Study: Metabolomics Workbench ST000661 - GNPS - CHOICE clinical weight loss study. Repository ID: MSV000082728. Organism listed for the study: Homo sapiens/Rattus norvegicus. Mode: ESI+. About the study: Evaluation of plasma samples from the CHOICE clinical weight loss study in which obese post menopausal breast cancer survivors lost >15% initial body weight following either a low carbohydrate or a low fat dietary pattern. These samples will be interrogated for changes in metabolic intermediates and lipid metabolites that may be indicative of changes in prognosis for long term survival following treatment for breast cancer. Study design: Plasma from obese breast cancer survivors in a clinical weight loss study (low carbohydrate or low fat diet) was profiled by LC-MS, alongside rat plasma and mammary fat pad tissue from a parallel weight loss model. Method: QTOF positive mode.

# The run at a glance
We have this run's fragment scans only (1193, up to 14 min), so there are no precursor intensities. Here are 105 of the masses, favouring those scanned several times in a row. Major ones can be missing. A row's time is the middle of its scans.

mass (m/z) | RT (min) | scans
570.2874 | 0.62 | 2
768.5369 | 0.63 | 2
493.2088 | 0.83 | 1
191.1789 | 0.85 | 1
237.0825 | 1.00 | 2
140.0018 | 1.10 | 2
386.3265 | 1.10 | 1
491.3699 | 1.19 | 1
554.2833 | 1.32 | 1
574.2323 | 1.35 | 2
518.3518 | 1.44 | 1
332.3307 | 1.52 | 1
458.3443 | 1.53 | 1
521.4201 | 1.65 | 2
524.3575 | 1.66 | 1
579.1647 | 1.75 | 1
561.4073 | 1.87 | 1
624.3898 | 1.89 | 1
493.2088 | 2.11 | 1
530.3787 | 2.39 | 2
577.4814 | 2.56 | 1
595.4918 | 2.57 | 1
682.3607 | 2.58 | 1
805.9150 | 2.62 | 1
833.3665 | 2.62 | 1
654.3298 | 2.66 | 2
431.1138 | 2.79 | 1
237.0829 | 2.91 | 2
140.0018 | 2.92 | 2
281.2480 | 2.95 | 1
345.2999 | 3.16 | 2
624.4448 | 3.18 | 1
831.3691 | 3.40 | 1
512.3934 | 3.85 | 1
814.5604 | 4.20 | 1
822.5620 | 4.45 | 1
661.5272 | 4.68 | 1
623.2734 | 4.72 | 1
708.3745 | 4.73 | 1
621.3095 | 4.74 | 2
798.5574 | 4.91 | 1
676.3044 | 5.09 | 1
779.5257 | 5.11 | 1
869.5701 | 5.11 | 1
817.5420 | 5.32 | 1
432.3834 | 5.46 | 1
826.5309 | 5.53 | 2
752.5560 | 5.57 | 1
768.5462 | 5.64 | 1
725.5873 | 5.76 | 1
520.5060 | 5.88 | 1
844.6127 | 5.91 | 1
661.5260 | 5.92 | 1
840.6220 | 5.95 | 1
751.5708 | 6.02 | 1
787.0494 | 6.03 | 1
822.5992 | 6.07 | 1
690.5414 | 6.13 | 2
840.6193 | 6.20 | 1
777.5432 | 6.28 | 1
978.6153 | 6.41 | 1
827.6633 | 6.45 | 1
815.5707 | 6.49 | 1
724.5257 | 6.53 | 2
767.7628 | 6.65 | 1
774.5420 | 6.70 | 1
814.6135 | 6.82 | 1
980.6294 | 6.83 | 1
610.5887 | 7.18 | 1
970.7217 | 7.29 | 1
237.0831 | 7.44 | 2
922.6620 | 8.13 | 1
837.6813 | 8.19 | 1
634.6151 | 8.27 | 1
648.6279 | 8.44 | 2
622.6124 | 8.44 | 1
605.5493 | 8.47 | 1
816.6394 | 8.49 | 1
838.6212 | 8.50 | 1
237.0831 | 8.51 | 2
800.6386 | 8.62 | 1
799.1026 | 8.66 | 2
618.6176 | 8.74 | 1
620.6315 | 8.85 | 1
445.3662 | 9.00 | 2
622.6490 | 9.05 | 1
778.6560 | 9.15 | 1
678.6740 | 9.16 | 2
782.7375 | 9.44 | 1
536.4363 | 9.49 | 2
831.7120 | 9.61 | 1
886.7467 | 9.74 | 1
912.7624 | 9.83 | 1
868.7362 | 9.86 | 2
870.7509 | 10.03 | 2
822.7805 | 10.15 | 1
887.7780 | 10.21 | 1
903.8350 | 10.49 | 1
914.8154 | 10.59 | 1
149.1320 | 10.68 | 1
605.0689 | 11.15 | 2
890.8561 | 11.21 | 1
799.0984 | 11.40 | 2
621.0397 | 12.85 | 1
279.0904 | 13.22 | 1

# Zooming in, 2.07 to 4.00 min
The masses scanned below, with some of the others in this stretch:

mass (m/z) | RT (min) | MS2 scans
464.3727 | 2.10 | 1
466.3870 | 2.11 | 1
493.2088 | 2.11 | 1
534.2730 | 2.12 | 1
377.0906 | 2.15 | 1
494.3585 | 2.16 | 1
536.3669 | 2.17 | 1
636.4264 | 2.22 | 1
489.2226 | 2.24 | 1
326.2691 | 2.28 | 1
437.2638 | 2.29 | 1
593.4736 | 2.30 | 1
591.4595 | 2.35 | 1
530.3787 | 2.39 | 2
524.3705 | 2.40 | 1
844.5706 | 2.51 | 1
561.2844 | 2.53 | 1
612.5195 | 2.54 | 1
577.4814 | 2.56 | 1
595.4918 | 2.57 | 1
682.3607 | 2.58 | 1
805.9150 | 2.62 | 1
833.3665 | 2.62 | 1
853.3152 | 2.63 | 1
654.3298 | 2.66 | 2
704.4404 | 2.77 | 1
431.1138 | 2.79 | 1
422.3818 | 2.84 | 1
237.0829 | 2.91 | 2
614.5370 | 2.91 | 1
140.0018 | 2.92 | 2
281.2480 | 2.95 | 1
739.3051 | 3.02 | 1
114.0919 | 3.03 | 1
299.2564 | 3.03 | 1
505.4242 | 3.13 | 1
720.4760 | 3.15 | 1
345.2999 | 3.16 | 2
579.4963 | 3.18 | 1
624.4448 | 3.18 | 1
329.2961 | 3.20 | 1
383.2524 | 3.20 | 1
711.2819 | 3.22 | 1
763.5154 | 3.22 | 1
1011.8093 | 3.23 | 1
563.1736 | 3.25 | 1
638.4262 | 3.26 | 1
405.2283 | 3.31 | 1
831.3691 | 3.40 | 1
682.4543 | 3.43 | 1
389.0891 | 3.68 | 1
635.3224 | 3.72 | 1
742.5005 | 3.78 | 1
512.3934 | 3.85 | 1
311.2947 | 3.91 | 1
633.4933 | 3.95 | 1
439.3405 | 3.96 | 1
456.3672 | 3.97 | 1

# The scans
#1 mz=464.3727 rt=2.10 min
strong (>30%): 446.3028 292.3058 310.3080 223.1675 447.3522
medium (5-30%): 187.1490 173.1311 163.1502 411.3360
Tentative composition C28H50NO4+. This scan alone may not settle the call.

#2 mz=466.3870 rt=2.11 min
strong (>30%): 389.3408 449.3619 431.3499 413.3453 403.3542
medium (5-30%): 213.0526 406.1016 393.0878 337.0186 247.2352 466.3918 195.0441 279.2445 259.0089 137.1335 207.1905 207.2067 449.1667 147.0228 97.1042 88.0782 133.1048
Tentative composition C28H52NO4+.

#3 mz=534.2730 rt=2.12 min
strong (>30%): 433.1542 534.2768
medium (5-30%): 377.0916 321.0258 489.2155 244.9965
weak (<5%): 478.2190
Candidate ion formulas, none certain: C29H41KN3O4+, score 0.52. Top candidate: [M+K]+ of C29H41N3O4. If C29H41KN3O4+: peaks explained: 489.2155 C27H34KN2O4+, 433.1542 C23H26KN2O4+, 377.0916 C19H18KN2O4+, 321.0258 C15H10KN2O4+, 244.9965 C9H6KN2O4+.

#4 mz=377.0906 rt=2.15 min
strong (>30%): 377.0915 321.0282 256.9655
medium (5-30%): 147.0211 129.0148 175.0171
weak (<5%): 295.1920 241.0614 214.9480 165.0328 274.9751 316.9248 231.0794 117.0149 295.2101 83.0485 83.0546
Likely iron adduct ion: FeC17H23NO5+.

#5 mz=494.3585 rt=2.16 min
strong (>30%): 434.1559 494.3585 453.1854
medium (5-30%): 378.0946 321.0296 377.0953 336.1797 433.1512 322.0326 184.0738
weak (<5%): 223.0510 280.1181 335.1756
Tentative composition C25H53NO6P+. Some main peaks are unassigned, so the spectrum may be mixed.

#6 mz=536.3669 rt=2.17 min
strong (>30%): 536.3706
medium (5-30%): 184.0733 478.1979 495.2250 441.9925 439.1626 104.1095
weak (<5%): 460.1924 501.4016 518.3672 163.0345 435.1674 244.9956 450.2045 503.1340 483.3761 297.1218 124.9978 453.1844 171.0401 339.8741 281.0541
Ion C27H55NO7P+, likely [M+H]+ of C27H54NO7P; structure open.

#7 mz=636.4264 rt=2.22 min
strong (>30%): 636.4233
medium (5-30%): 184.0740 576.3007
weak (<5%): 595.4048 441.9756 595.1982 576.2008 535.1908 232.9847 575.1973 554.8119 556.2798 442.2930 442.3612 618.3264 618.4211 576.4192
Tentative composition C32H63NO9P+. This scan alone may not settle the call.

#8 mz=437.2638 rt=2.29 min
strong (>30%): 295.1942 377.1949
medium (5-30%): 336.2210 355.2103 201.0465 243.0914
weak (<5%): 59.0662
Candidate ion formulas, none certain: C23H37N2O6+, score 0.27.

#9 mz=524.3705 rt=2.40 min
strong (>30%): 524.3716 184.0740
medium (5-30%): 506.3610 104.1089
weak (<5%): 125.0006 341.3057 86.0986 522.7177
LPC 18:0, C26H54NO7P, [M+H]+ (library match). Branching and the place of the chain on the backbone are not determined.
Peaks:
- 125.0006 = C2H6O4P+
- 184.0740 = C5H15NO4P+
- 341.3057 = C21H41O3+
- 506.3610 = C26H53NO6P+ (H2O lost)
- 524.3716 = precursor

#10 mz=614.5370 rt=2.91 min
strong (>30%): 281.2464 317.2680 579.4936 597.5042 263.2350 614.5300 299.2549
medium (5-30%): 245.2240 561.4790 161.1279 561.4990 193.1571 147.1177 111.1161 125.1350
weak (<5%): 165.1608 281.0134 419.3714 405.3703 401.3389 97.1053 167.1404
Fragments with one fitting formula: 147.1177 C11H15+, 111.1161 C8H15+.

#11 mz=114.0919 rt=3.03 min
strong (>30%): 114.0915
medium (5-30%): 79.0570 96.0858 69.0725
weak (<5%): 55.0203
Composition C6H12NO+; not identified further. This scan alone may not settle the call.

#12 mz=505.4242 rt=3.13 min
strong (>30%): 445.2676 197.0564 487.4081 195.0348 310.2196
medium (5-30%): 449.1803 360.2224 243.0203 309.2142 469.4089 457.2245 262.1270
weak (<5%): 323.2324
Tentative composition C32H57O4+. Another ion of the same compound would help confirm this.

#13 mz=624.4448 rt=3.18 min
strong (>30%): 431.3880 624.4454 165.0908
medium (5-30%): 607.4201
Ion C35H62NO8+, likely [M+NH4]+ of C35H58O8; structure open. Likely class: Prenol lipids.
Chance of each structure for C35H58O8 [M+NH4]+:
- 23% Cc1c(C)c2c(c(C)c1OC1OC(C(=O)O)C(O)C(O)C1O)CCC(C)(CCCC(C)CCCC(C)CCCC(C)C)O2 (in silico)
- 77% none of these
Peaks:
- 165.0908 = C10H13O2+
- 431.3880 = C29H51O2+
- 607.4201 = C35H59O8+ (NH3 lost)
- 624.4454 = precursor

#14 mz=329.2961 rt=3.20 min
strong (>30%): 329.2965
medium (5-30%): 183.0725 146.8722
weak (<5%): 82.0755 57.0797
Tentative composition C20H42OP+. Another ion of the same compound would help confirm this.

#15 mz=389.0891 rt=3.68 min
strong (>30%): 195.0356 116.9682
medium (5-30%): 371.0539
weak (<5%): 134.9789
Tentatively CCOc1ccc2nc(NC(=O)c3ccc4nc(C(F)F)[nH]c4c3)sc2c1 (C18H14F2N4O2S, [M+H]+). This scan alone may not settle the call.
Chance of each structure for C18H14F2N4O2S [M+H]+:
- 53% CCOc1ccc2nc(NC(=O)c3ccc4nc(C(F)F)[nH]c4c3)sc2c1
- 47% none of these
Peaks:
- 116.9682 = C3FNOS+•
- 371.0539 = C18H11F2N3O2S+•

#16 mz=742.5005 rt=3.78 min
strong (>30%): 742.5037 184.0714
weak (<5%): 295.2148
Tentative composition C40H73NO9P+. This scan alone may not settle the call.

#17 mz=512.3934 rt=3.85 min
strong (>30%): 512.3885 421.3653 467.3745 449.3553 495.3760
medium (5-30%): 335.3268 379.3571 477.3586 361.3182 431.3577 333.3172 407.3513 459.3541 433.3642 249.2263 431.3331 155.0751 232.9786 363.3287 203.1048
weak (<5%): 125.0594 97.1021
Neutral losses: H2O + NH3 to 477.3586, CH3NO to 467.3745.

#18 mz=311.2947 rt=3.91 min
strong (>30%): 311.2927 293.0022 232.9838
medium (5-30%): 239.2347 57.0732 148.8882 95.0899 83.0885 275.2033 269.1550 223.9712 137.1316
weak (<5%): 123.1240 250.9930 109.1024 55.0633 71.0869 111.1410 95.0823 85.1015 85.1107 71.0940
Composition C20H39O2+; not identified further. This scan alone may not settle the call.

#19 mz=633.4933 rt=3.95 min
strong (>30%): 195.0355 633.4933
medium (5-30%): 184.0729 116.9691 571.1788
Ion C34H70N2O6P+, likely [M+H]+ of C34H69N2O6P; structure open. This scan alone may not settle the call.
Peaks:
- 184.0729 = C5H15NO4P+
- 633.4933 = precursor

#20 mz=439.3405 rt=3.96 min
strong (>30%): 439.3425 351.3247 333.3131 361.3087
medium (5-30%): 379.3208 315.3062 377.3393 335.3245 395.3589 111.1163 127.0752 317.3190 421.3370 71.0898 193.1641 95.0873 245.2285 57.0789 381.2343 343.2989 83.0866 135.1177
Ion C26H47O5+, likely [M+H]+ of C26H46O5; structure open. This scan alone may not settle the call.
Chance of each structure for C26H46O5 [M+H]+:
- 40% CCCCCCCCCCCCCCCCCC=C1CC(CO)(COC(C)=O)OC1=O
- 60% none of these
Peaks:
- 83.0866 = C6H11+
- 111.1163 = C8H15+
- 127.0752 = C7H11O2+
- 135.1177 = C10H15+
- 315.3062 = C23H39+
- 317.3190 = C23H41+
- 343.2989 = C24H39O+
- 351.3247 = C23H43O2+ (C3H4O3 lost)
- 361.3087 = C24H41O2+ (C2H6O3 lost)
- 379.3208 = C24H43O3+ (C2H4O2 lost)
- 439.3425 = precursor

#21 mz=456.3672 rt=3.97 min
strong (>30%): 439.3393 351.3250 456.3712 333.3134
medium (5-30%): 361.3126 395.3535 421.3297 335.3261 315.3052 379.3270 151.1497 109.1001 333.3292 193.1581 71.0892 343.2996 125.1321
Comes out with scan 20, and together they fit one molecule, C26H46O5, as [M+H]+ there and [M+NH4]+ here. So this ion is probably C26H50NO5+.

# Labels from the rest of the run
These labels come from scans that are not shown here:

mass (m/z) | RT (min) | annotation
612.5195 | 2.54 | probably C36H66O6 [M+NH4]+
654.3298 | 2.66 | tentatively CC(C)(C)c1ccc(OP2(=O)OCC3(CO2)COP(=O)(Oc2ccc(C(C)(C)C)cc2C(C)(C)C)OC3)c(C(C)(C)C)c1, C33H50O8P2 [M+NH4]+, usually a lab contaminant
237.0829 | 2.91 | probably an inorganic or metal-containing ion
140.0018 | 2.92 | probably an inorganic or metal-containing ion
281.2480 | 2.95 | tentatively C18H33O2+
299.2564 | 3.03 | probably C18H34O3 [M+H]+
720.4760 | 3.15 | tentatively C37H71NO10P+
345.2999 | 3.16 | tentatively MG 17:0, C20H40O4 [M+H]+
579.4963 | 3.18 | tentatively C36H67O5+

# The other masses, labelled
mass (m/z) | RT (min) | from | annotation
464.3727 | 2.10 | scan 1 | tentatively C28H50NO4+
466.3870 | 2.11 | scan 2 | tentatively C28H52NO4+
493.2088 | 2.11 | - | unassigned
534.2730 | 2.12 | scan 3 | unassigned
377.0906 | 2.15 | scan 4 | probably an iron adduct ion
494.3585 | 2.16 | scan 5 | tentatively C25H53NO6P+ (the spectrum may be mixed)
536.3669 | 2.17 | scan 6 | probably C27H54NO7P [M+H]+
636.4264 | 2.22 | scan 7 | tentatively C32H63NO9P+
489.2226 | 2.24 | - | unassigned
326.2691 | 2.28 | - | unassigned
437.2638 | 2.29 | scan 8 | unassigned
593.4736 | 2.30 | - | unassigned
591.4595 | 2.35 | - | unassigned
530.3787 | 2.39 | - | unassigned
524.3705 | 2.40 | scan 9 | putatively LPC 18:0, C26H54NO7P [M+H]+
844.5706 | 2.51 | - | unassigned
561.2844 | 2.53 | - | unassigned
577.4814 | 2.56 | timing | probably [M+H-H2O]+ of the molecule that gives 612.5195 (C36H66O6)
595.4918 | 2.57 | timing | probably [M+H]+ of the molecule that gives 612.5195 (C36H66O6)
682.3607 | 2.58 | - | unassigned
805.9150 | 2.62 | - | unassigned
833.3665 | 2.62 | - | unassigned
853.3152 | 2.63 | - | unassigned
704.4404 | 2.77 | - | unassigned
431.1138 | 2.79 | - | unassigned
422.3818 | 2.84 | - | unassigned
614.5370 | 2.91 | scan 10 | unassigned
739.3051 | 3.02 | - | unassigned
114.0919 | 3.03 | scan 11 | probably C6H12NO+
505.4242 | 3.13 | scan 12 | tentatively C32H57O4+
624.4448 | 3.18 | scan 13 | probably C35H58O8 [M+NH4]+
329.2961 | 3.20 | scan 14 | tentatively C20H42OP+
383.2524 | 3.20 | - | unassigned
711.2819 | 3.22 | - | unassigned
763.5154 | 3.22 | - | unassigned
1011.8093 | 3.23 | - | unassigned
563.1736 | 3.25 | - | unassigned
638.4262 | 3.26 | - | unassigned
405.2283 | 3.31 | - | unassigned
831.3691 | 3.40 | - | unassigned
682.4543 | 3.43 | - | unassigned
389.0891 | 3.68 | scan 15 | tentatively CCOc1ccc2nc(NC(=O)c3ccc4nc(C(F)F)[nH]c4c3)sc2c1, C18H14F2N4O2S [M+H]+
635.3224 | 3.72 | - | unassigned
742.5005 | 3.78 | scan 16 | tentatively C40H73NO9P+
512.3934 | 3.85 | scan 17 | unassigned
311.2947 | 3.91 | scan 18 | probably C20H39O2+
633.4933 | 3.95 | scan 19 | probably C34H69N2O6P [M+H]+
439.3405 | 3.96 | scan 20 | probably C26H46O5 [M+H]+
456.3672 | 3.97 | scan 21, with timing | probably [M+NH4]+ of the molecule that gives 439.3405 (C26H46O5)

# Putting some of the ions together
- At 2.54 min, 3 masses probably come from one molecule, C36H66O6: 612.5195 [M+NH4]+, 595.4918 [M+H]+ and 577.4814 [M+H-H2O]+.
- At 3.96 min, 2 masses probably come from one molecule, C26H46O5: 439.3405 [M+H]+ and 456.3672 [M+NH4]+.